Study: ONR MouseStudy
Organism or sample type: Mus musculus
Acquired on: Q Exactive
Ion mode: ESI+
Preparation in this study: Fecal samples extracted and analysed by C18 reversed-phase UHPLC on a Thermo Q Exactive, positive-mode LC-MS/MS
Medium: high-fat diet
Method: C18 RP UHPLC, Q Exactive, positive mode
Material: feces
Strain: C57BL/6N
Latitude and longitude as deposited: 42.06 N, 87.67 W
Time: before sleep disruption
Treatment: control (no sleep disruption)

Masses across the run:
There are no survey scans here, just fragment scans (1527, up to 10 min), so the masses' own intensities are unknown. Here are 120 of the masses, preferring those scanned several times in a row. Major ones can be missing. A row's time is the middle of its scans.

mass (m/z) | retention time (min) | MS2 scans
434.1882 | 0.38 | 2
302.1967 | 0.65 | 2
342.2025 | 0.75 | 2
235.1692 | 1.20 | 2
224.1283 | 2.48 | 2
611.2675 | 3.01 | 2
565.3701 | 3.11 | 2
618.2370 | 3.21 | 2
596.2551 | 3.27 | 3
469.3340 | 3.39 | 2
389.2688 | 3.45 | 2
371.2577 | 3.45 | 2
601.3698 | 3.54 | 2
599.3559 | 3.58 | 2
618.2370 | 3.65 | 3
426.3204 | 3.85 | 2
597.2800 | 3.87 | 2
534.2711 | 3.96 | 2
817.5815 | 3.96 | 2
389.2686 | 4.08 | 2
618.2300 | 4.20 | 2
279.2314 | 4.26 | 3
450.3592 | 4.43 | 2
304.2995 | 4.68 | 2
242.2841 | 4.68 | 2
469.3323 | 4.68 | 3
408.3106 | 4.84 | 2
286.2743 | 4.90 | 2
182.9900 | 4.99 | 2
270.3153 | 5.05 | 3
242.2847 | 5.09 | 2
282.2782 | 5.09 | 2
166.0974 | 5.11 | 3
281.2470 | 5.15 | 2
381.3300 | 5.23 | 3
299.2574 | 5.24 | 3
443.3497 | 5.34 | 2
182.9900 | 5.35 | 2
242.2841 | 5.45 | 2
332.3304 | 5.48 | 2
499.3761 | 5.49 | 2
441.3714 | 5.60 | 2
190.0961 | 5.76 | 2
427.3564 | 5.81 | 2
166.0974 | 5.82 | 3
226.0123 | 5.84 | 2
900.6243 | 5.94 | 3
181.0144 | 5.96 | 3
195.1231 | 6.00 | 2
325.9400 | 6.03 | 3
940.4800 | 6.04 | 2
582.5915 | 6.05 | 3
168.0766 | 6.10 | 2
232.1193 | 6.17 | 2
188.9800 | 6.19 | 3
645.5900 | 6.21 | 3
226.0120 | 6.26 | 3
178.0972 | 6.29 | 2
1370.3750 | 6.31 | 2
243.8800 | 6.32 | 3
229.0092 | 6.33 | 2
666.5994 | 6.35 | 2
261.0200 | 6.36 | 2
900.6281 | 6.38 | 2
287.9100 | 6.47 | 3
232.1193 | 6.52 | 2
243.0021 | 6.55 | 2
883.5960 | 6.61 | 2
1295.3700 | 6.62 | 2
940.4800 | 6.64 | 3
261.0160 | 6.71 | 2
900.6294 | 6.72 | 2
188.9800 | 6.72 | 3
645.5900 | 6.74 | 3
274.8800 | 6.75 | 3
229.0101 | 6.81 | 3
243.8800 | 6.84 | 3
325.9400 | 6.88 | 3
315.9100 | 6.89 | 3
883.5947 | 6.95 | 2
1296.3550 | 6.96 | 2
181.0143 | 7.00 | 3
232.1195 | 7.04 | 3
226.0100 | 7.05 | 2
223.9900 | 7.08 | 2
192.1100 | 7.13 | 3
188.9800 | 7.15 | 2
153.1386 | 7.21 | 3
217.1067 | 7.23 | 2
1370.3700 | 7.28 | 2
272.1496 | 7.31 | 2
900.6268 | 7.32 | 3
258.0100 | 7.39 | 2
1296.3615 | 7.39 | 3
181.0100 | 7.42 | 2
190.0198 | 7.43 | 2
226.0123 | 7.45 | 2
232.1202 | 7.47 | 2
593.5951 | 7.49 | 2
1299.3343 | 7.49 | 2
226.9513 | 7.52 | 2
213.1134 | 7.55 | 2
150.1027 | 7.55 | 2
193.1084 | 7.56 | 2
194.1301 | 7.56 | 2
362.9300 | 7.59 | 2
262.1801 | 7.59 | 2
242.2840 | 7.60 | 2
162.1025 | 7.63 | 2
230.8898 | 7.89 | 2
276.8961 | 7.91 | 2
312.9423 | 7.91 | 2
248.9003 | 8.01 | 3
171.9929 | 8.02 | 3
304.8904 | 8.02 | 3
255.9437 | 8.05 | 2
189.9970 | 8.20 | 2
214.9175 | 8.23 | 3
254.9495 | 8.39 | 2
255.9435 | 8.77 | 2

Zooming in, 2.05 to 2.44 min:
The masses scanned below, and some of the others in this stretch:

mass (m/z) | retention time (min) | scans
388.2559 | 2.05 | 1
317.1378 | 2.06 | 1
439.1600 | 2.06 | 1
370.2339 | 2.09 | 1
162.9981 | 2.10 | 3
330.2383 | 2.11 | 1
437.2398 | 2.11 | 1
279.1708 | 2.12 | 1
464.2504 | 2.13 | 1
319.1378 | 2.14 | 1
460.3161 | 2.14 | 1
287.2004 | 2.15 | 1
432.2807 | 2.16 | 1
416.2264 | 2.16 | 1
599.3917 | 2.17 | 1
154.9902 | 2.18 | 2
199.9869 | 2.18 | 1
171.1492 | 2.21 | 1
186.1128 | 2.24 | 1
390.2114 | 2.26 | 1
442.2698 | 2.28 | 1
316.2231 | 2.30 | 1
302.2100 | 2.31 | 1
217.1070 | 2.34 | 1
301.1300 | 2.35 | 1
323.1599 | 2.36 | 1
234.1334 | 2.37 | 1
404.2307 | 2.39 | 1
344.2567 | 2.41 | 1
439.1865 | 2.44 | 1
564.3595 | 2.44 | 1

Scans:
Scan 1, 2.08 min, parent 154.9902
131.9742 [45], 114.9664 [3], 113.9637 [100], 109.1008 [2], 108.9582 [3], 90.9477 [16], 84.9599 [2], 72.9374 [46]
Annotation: Likely inorganic or metal-containing ion. Estimated probability 0.80.

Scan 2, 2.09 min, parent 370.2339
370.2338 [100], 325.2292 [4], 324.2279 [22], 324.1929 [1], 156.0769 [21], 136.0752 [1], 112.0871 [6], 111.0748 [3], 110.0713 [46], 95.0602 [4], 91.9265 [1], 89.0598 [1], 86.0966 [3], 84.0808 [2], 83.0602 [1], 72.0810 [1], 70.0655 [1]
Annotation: Best ion formula, uncertain: C18H32N3O5+. Estimated probability 0.84. Class: Carboxylic acids and derivatives.
Peaks:
- 86.0966 C5H12N+
- 95.0602 C5H7N2+
- 110.0713 C5H8N3+
- 112.0871 C5H10N3+
- 156.0769 C6H10N3O2+
- 324.2279 C17H30N3O3+ (CH2O2 lost)
- 370.2338 C18H32N3O5+ precursor

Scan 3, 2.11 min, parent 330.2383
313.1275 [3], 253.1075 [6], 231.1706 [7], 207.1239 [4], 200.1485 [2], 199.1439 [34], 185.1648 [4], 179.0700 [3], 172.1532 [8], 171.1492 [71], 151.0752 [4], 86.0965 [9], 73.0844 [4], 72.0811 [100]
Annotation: Likely formula C16H31N3O4 ([M+H]+, ion C16H32N3O4+). Estimated probability 0.98.
Possible structures for C16H31N3O4 [M+H]+ (probability):
- Val-Val-Leu, CC(C)CC(NC(=O)C(NC(=O)C(N)C(C)C)C(C)C)C(=O)O: 29%
- Val-Val-Ile, CCC(C)C(NC(=O)C(NC(=O)C(N)C(C)C)C(C)C)C(=O)O: 18%
- none of these: 53%
Peaks:
- 72.0811 C4H10N+
- 86.0965 C5H12N+
- 171.1492 C9H19N2O+
- 185.1648 C10H21N2O+
- 199.1439 C10H19N2O2+
- 231.1706 C11H23N2O3+ (C5H9NO lost)

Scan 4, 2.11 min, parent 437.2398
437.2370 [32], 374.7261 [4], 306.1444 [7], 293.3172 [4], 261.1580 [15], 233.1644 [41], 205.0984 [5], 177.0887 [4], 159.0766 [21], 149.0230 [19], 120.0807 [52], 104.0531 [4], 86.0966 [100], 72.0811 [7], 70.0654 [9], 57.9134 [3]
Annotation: Likely formula C21H32N4O6 ([M+H]+, ion C21H33N4O6+). Estimated probability 0.97. Class: Polypeptides.
Possible structures for C21H32N4O6 [M+H]+ (probability):
- CC(C)CC(NC(=O)C(N)Cc1ccccc1)C(=O)NC(C)C(=O)NC(CO)C(=O)O (in silico): 13%
- CCC(C)C(NC(=O)C(N)Cc1ccccc1)C(=O)NC(C)C(=O)NC(CO)C(=O)O (in silico): 4%
- none of these: 83%
Peaks:
- 70.0654 C4H8N+
- 72.0811 C4H10N+
- 86.0966 C5H12N+
- 120.0807 C8H10N+
- 149.0230 C8H5O3+
- 159.0766 C6H11N2O3+
- 205.0984 C11H13N2O2+
- 233.1644 C14H21N2O+
- 306.1444 C15H20N3O4+
- 437.2370 C21H33N4O6+ precursor

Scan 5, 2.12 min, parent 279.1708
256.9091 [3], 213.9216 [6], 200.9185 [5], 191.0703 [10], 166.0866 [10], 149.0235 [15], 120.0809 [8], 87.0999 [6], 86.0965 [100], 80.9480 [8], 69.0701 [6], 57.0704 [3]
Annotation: Likely formula C15H22N2O3 ([M+H]+, ion C15H23N2O3+). Estimated probability 0.97. Class: Carboxylic acids and derivatives.
Possible structures for C15H22N2O3 [M+H]+ (probability):
- H-Ile-Phe, CCC(C)C(N)C(=O)NC(Cc1ccccc1)C(=O)O: 17%
- H-Leu-Phe-OH, CC(C)CC(N)C(=O)NC(Cc1ccccc1)C(=O)O: 6%
- none of these: 77%
Peaks:
- 69.0701 C5H9+
- 86.0965 C5H12N+
- 120.0809 C8H10N+
- 149.0235 C8H5O3+
- 166.0866 C9H12NO2+
- 191.0703 C11H11O3+ (C4H12N2 lost)

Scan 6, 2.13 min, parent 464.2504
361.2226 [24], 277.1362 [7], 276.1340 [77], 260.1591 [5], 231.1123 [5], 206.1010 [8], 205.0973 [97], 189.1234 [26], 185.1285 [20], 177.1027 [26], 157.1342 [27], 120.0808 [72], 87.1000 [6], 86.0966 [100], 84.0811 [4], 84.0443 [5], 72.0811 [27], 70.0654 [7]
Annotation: Likely formula C22H33N5O6 ([M+H]+, ion C22H34N5O6+). Estimated probability 0.95. Class: Polypeptides.
Possible structures for C22H33N5O6 [M+H]+ (probability):
- CCC(C)C(NC(=O)C(C)NC(=O)CNC(=O)C(N)Cc1ccccc1)C(=O)NCC(=O)O (in silico): 16%
- none of these: 84%
Peaks:
- 70.0654 C4H8N+
- 72.0811 C4H10N+
- 84.0443 C4H6NO+
- 84.0811 C5H10N+
- 86.0966 C5H12N+
- 120.0808 C8H10N+
- 157.1342 C8H17N2O+
- 177.1027 C10H13N2O+
- 185.1285 C9H17N2O2+
- 189.1234 C8H17N2O3+
- 205.0973 C11H13N2O2+
- 231.1123 C13H15N2O2+
- 260.1591 C11H22N3O4+
- 276.1340 C14H18N3O3+
- 361.2226 C19H29N4O3+

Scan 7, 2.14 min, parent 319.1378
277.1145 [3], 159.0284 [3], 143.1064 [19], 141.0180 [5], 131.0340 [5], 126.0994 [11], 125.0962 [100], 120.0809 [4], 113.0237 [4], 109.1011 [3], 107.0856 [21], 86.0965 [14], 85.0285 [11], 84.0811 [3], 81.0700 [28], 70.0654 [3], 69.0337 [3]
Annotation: Mass differences fit C6H8O6 to 143.1064. Fragments with one fitting formula: 107.0856 C8H11+, 86.0965 C5H12N+, 85.0285 C4H5O2+, 81.0700 C6H9+. Formula: undetermined. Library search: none.

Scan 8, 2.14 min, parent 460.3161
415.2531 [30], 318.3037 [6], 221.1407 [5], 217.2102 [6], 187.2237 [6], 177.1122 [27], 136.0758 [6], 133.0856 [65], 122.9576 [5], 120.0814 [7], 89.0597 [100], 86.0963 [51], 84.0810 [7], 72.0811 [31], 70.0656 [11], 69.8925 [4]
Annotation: Fragments with one fitting formula: 120.0814 C8H10N+, 89.0597 C4H9O2+, 86.0963 C5H12N+, 84.0810 C5H10N+, 72.0811 C4H10N+, 70.0656 C4H8N+. Candidate ion formulas, none certain: C22H48NNaO5P+ 0.09. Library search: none.

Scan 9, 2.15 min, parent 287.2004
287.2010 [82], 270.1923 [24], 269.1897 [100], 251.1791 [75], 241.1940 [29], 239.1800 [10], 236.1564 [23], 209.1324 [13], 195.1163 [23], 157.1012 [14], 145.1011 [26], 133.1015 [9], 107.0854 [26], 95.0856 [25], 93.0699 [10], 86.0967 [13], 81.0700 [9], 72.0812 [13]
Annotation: Level 4: C19H27O2+.
Peaks:
- 81.0700 C6H9+
- 93.0699 C7H9+
- 95.0856 C7H11+
- 107.0854 C8H11+
- 133.1015 C10H13+
- 145.1011 C11H13+
- 157.1012 C12H13+
- 209.1324 C16H17+
- 236.1564 C18H20+•
- 239.1800 C18H23+ (CH4O2 lost)
- 241.1940 C18H25+ (CH2O2 lost)
- 251.1791 C19H23+ (2 H2O lost)
- 269.1897 C19H25O+ (H2O lost)
- 287.2010 C19H27O2+ precursor

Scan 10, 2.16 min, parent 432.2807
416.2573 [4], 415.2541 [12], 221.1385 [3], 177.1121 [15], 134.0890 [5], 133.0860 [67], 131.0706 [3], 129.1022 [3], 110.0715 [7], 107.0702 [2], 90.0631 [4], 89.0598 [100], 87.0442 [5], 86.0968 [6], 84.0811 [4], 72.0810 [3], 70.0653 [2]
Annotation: [M+NH4]+ of C18H38O10, probably Nonaethylene glycol, OCCOCCOCCOCCOCCOCCOCCOCCOCCO. Estimated probability 0.86. Class: Organooxygen compounds.
Possible structures for C18H38O10 [M+NH4]+ (probability):
- Nonaethylene glycol, OCCOCCOCCOCCOCCOCCOCCOCCOCCO: 86%
- none of these: 14%
Peaks:
- 87.0442 C4H7O2+
- 89.0598 C4H9O2+ (*CCOCCO)
- 133.0860 C6H13O3+ (*CCOCCOCCO)
- 177.1121 C8H17O4+ (*CCOCCOCCOCCO)
- 415.2541 C18H39O10+ (NH3 lost)

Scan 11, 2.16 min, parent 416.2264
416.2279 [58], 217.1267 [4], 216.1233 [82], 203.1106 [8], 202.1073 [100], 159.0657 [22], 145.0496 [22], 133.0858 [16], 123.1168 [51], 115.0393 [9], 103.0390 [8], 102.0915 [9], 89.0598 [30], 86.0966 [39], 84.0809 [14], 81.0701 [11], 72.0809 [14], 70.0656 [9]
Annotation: Likely formula C20H33NO8 ([M+H]+, ion C20H34NO8+). Estimated probability 0.93.
Peaks:
- 70.0656 C4H8N+
- 72.0809 C4H10N+
- 81.0701 C6H9+
- 84.0809 C5H10N+
- 86.0966 C5H12N+
- 89.0598 C4H9O2+
- 102.0915 C5H12NO+
- 103.0390 C4H7O3+
- 115.0393 C5H7O3+
- 123.1168 C9H15+
- 133.0858 C6H13O3+
- 145.0496 C6H9O4+
- 159.0657 C7H11O4+
- 202.1073 C9H16NO4+
- 216.1233 C10H18NO4+
- 416.2279 C20H34NO8+ precursor

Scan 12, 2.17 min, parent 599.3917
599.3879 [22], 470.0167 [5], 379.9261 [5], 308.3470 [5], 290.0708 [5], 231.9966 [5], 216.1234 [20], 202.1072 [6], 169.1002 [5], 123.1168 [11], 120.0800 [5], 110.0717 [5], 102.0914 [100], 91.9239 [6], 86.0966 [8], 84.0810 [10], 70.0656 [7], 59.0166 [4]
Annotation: Fragments with one fitting formula: 123.1168 C9H15+, 86.0966 C5H12N+, 84.0810 C5H10N+, 70.0656 C4H8N+. Formula: undetermined. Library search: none.

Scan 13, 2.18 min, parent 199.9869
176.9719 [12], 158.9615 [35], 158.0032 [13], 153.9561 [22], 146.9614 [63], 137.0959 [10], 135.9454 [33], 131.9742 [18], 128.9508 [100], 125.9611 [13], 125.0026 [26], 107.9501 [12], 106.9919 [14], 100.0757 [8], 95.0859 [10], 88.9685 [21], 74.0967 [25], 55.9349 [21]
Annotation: Likely inorganic or metal-containing ion. Estimated probability 0.80.

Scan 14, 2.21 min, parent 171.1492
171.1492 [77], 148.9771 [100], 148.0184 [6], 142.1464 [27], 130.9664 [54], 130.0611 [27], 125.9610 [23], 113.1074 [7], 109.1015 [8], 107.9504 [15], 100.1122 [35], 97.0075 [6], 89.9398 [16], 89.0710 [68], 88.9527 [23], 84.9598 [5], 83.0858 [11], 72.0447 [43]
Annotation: Best ion formula, uncertain: C9H19N2O+.

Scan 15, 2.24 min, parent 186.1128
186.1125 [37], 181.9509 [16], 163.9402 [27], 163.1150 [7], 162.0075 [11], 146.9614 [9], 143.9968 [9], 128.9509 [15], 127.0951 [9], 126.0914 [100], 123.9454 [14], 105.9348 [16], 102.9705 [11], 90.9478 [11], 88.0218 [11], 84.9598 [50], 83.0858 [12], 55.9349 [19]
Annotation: Likely formula C9H15NO3 ([M+H]+, ion C9H16NO3+). Some main peaks are unassigned, so the spectrum may be mixed.

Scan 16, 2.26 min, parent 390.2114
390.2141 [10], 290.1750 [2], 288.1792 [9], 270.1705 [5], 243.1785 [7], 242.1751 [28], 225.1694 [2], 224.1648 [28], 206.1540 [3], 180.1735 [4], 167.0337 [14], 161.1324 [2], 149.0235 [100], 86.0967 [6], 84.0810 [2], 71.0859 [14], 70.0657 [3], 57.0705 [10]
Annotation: Fragments with one fitting formula: 86.0967 C5H12N+, 71.0859 C5H11+, 57.0705 C4H9+. Formula: undetermined. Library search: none.

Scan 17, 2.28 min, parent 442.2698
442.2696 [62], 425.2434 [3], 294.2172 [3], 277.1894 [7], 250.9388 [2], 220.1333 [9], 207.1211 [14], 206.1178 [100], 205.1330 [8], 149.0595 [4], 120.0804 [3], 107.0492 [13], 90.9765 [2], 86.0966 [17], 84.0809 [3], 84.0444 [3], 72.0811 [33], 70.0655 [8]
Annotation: Likely formula C25H35N3O4 ([M+H]+, ion C25H36N3O4+). Estimated probability 0.94. Class: Phenols.
Possible structures for C25H35N3O4 [M+H]+ (probability):
- NCCCCN(CCCNC(=O)CCc1ccc(O)cc1)C(=O)CCc1ccc(O)cc1 (in silico): 17%
- O=C(CCc1ccc(O)cc1)NCCCCNCCCNC(=O)CCc1ccc(O)cc1 (in silico): 3%
- none of these: 80%
Peaks:
- 70.0655 C4H8N+
- 72.0811 C4H10N+
- 86.0966 C5H12N+
- 107.0492 C7H7O+
- 149.0595 C9H9O2+
- 205.1330 C12H17N2O+
- 206.1178 C12H16NO2+
- 220.1333 C13H18NO2+
- 277.1894 C16H25N2O2+
- 442.2696 C25H36N3O4+ precursor

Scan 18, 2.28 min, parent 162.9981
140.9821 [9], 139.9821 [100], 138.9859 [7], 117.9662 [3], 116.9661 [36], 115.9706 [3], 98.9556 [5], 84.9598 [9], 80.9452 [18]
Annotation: Likely inorganic or metal-containing ion. Estimated probability 0.80.

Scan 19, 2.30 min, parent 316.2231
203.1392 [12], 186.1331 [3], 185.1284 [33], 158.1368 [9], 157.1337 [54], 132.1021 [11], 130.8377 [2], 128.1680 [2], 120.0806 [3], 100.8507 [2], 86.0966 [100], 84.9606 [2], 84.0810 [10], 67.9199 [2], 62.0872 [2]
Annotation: Likely formula C15H29N3O4 ([M+H]+, ion C15H30N3O4+). Estimated probability 0.98.
Possible structures for C15H29N3O4 [M+H]+ (probability):
- Ala-Ile-Ile, CCC(C)C(NC(=O)C(NC(=O)C(C)N)C(C)CC)C(=O)O: 8%
- Ala-Ile-Leu, CCC(C)C(NC(=O)C(C)N)C(=O)NC(CC(C)C)C(=O)O: 6%
- Ala-Leu-Ile, CCC(C)C(NC(=O)C(CC(C)C)NC(=O)C(C)N)C(=O)O: 5%
- Ala-Leu-Leu, CC(C)CC(NC(=O)C(CC(C)C)NC(=O)C(C)N)C(=O)O: 3%
- none of these: 78%
Peaks:
- 84.0810 C5H10N+
- 86.0966 C5H12N+
- 132.1021 C6H14NO2+
- 157.1337 C8H17N2O+
- 185.1284 C9H17N2O2+
- 203.1392 C9H19N2O3+

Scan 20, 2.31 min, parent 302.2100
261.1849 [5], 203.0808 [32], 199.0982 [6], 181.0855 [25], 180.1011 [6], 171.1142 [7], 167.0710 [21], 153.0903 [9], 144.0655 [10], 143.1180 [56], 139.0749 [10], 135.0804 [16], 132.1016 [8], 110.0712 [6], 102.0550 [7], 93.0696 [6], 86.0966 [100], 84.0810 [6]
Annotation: Fragments with one fitting formula: 102.0550 C4H8NO2+, 93.0696 C7H9+, 86.0966 C5H12N+, 84.0810 C5H10N+. Formula: undetermined. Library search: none.

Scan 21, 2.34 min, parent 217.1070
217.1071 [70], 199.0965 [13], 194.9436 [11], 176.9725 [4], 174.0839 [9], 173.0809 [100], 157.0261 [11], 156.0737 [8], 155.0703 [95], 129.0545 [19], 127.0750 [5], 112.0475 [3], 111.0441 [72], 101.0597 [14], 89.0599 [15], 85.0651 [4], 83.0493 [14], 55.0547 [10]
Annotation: The ion is C10H17O5+. Estimated probability 0.99.
Peaks:
- 55.0547 C4H7+
- 83.0493 C5H7O+
- 85.0651 C5H9O+
- 89.0599 C4H9O2+
- 101.0597 C5H9O2+
- 111.0441 C6H7O2+
- 127.0750 C7H11O2+ (C3H6O3 lost)
- 129.0545 C6H9O3+ (C4H8O2 lost)
- 155.0703 C8H11O3+ (C2H6O2 lost)
- 173.0809 C8H13O4+ (C2H4O lost)
- 199.0965 C10H15O4+ (H2O lost)
- 217.1071 C10H17O5+ precursor

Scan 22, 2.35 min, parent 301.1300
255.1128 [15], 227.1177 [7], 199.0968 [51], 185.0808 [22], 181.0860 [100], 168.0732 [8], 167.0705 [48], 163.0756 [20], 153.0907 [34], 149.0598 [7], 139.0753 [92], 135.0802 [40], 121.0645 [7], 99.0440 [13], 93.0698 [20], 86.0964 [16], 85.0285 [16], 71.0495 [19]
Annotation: Fragments with one fitting formula: 93.0698 C7H9+, 86.0964 C5H12N+, 85.0285 C4H5O2+. Candidate ion formulas, none certain: C15H17N4O3+ 0.37. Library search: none.

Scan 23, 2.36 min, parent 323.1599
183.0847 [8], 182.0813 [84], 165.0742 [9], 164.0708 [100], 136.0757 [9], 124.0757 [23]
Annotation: Best ion formula, uncertain: C16H23N2O5+. Estimated probability 0.51.
Peaks:
- 124.0757 C7H10NO+
- 136.0757 C8H10NO+
- 164.0708 C9H10NO2+
- 182.0813 C9H12NO3+

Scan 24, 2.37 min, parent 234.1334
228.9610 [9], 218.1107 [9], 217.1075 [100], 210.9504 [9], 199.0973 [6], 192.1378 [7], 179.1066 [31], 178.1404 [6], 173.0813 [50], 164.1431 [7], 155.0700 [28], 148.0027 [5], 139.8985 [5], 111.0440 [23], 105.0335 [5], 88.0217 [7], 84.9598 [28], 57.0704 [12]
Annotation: Tentatively Lactone G (AA-DEG), O=C1CCCCC(=O)OCCOCCO1 (C10H16O5, [M+NH4]+). Estimated probability 0.59.
Possible structures for C10H16O5 [M+NH4]+ (probability):
- Lactone G (AA-DEG), O=C1CCCCC(=O)OCCOCCO1: 59%
- none of these: 41%
Peaks:
- 57.0704 C4H9+
- 105.0335 C7H5O+
- 111.0440 C6H7O2+
- 155.0700 C8H11O3+
- 173.0813 C8H13O4+ (C2H7NO lost)
- 199.0973 C10H15O4+ (H2O + NH3 lost)
- 217.1075 C10H17O5+ (NH3 lost)

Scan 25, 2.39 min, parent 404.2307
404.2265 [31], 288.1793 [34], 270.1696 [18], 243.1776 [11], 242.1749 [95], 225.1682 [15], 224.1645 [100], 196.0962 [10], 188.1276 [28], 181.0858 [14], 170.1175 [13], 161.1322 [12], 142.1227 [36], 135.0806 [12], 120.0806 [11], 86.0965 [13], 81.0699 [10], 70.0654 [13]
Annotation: Likely formula C19H33NO8 ([M+H]+, ion C19H34NO8+). Estimated probability 0.82.
Peaks:
- 70.0654 C4H8N+
- 81.0699 C6H9+
- 86.0965 C5H12N+
- 120.0806 C8H10N+
- 135.0806 C9H11O+
- 142.1227 C8H16NO+
- 161.1322 C12H17+
- 170.1175 C9H16NO2+
- 181.0858 C10H13O3+
- 188.1276 C9H18NO3+
- 196.0962 C10H14NO3+
- 224.1645 C13H22NO2+
- 242.1749 C13H24NO3+
- 270.1696 C14H24NO4+
- 288.1793 C14H26NO5+
- 404.2265 C19H34NO8+ precursor

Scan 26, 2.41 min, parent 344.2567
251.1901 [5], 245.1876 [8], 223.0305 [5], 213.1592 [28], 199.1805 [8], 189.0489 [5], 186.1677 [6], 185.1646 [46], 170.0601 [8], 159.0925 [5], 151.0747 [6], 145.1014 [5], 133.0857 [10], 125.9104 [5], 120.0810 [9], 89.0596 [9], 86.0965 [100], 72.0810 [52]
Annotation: Likely formula C17H33N3O4 ([M+H]+, ion C17H34N3O4+). Estimated probability 0.96. Class: Polypeptides.
Possible structures for C17H33N3O4 [M+H]+ (probability):
- Val-Ile-Ile, CCC(C)C(NC(=O)C(NC(=O)C(N)C(C)C)C(C)CC)C(=O)O: 6%
- Val-Ile-Leu, CCC(C)C(NC(=O)C(N)C(C)C)C(=O)NC(CC(C)C)C(=O)O: 4%
- Val-Leu-Ile, CCC(C)C(NC(=O)C(CC(C)C)NC(=O)C(N)C(C)C)C(=O)O: 3%
- none of these: 87%
Peaks:
- 72.0810 C4H10N+
- 86.0965 C5H12N+
- 120.0810 C8H10N+
- 145.1014 C11H13+
- 151.0747 C9H11O2+
- 159.0925 C10H11N2+
- 170.0601 C11H8NO+
- 185.1646 C10H21N2O+
- 199.1805 C11H23N2O+
- 213.1592 C11H21N2O2+
- 245.1876 C12H25N2O3+ (C5H9NO lost)

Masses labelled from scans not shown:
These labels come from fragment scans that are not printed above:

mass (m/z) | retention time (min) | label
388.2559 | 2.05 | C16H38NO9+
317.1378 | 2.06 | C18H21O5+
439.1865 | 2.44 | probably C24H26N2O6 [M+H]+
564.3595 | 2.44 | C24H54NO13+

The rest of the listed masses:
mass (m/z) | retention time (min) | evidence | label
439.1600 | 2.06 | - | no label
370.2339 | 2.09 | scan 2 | tentatively C18H32N3O5+
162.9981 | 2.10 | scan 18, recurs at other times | probably an inorganic or metal-containing ion (perhaps background, or a peak's tail)
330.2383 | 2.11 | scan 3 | probably C16H31N3O4 [M+H]+
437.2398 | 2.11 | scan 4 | probably C21H32N4O6 [M+H]+
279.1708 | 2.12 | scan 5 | probably C15H22N2O3 [M+H]+
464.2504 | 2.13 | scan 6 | probably C22H33N5O6 [M+H]+
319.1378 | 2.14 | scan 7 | no label
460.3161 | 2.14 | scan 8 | no label
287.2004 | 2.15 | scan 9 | C19H27O2+
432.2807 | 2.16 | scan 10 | likely Nonaethylene glycol, C18H38O10 [M+NH4]+, usually a lab contaminant
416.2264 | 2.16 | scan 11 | probably C20H33NO8 [M+H]+
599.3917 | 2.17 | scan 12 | no label
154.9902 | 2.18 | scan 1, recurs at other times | probably an inorganic or metal-containing ion (perhaps background, or a peak's tail)
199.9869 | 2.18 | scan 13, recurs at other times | probably an inorganic or metal-containing ion (perhaps background, or a peak's tail)
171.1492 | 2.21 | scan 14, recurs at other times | tentatively C9H19N2O+ (perhaps background, or a peak's tail)
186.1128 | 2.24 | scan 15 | probably C9H15NO3 [M+H]+ (the spectrum may be mixed)
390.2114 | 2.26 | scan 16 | no label
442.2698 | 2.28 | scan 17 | probably C25H35N3O4 [M+H]+
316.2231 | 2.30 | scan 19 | probably C15H29N3O4 [M+H]+
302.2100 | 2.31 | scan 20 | no label
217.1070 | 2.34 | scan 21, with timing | probably [M+H]+ of the molecule that gives 234.1334 (tentatively Lactone G (AA-DEG)), usually a lab contaminant
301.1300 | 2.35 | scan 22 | no label
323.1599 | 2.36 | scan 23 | tentatively C16H23N2O5+
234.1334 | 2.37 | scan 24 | tentatively Lactone G (AA-DEG), C10H16O5 [M+NH4]+, usually a lab contaminant
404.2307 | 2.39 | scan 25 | probably C19H33NO8 [M+H]+
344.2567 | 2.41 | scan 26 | probably C17H33N3O4 [M+H]+

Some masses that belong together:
- At 2.37 min, 2 masses probably come from one molecule, tentatively Lactone G (AA-DEG) (C10H16O5), usually a lab contaminant: 234.1334 [M+NH4]+ and 217.1070 [M+H]+.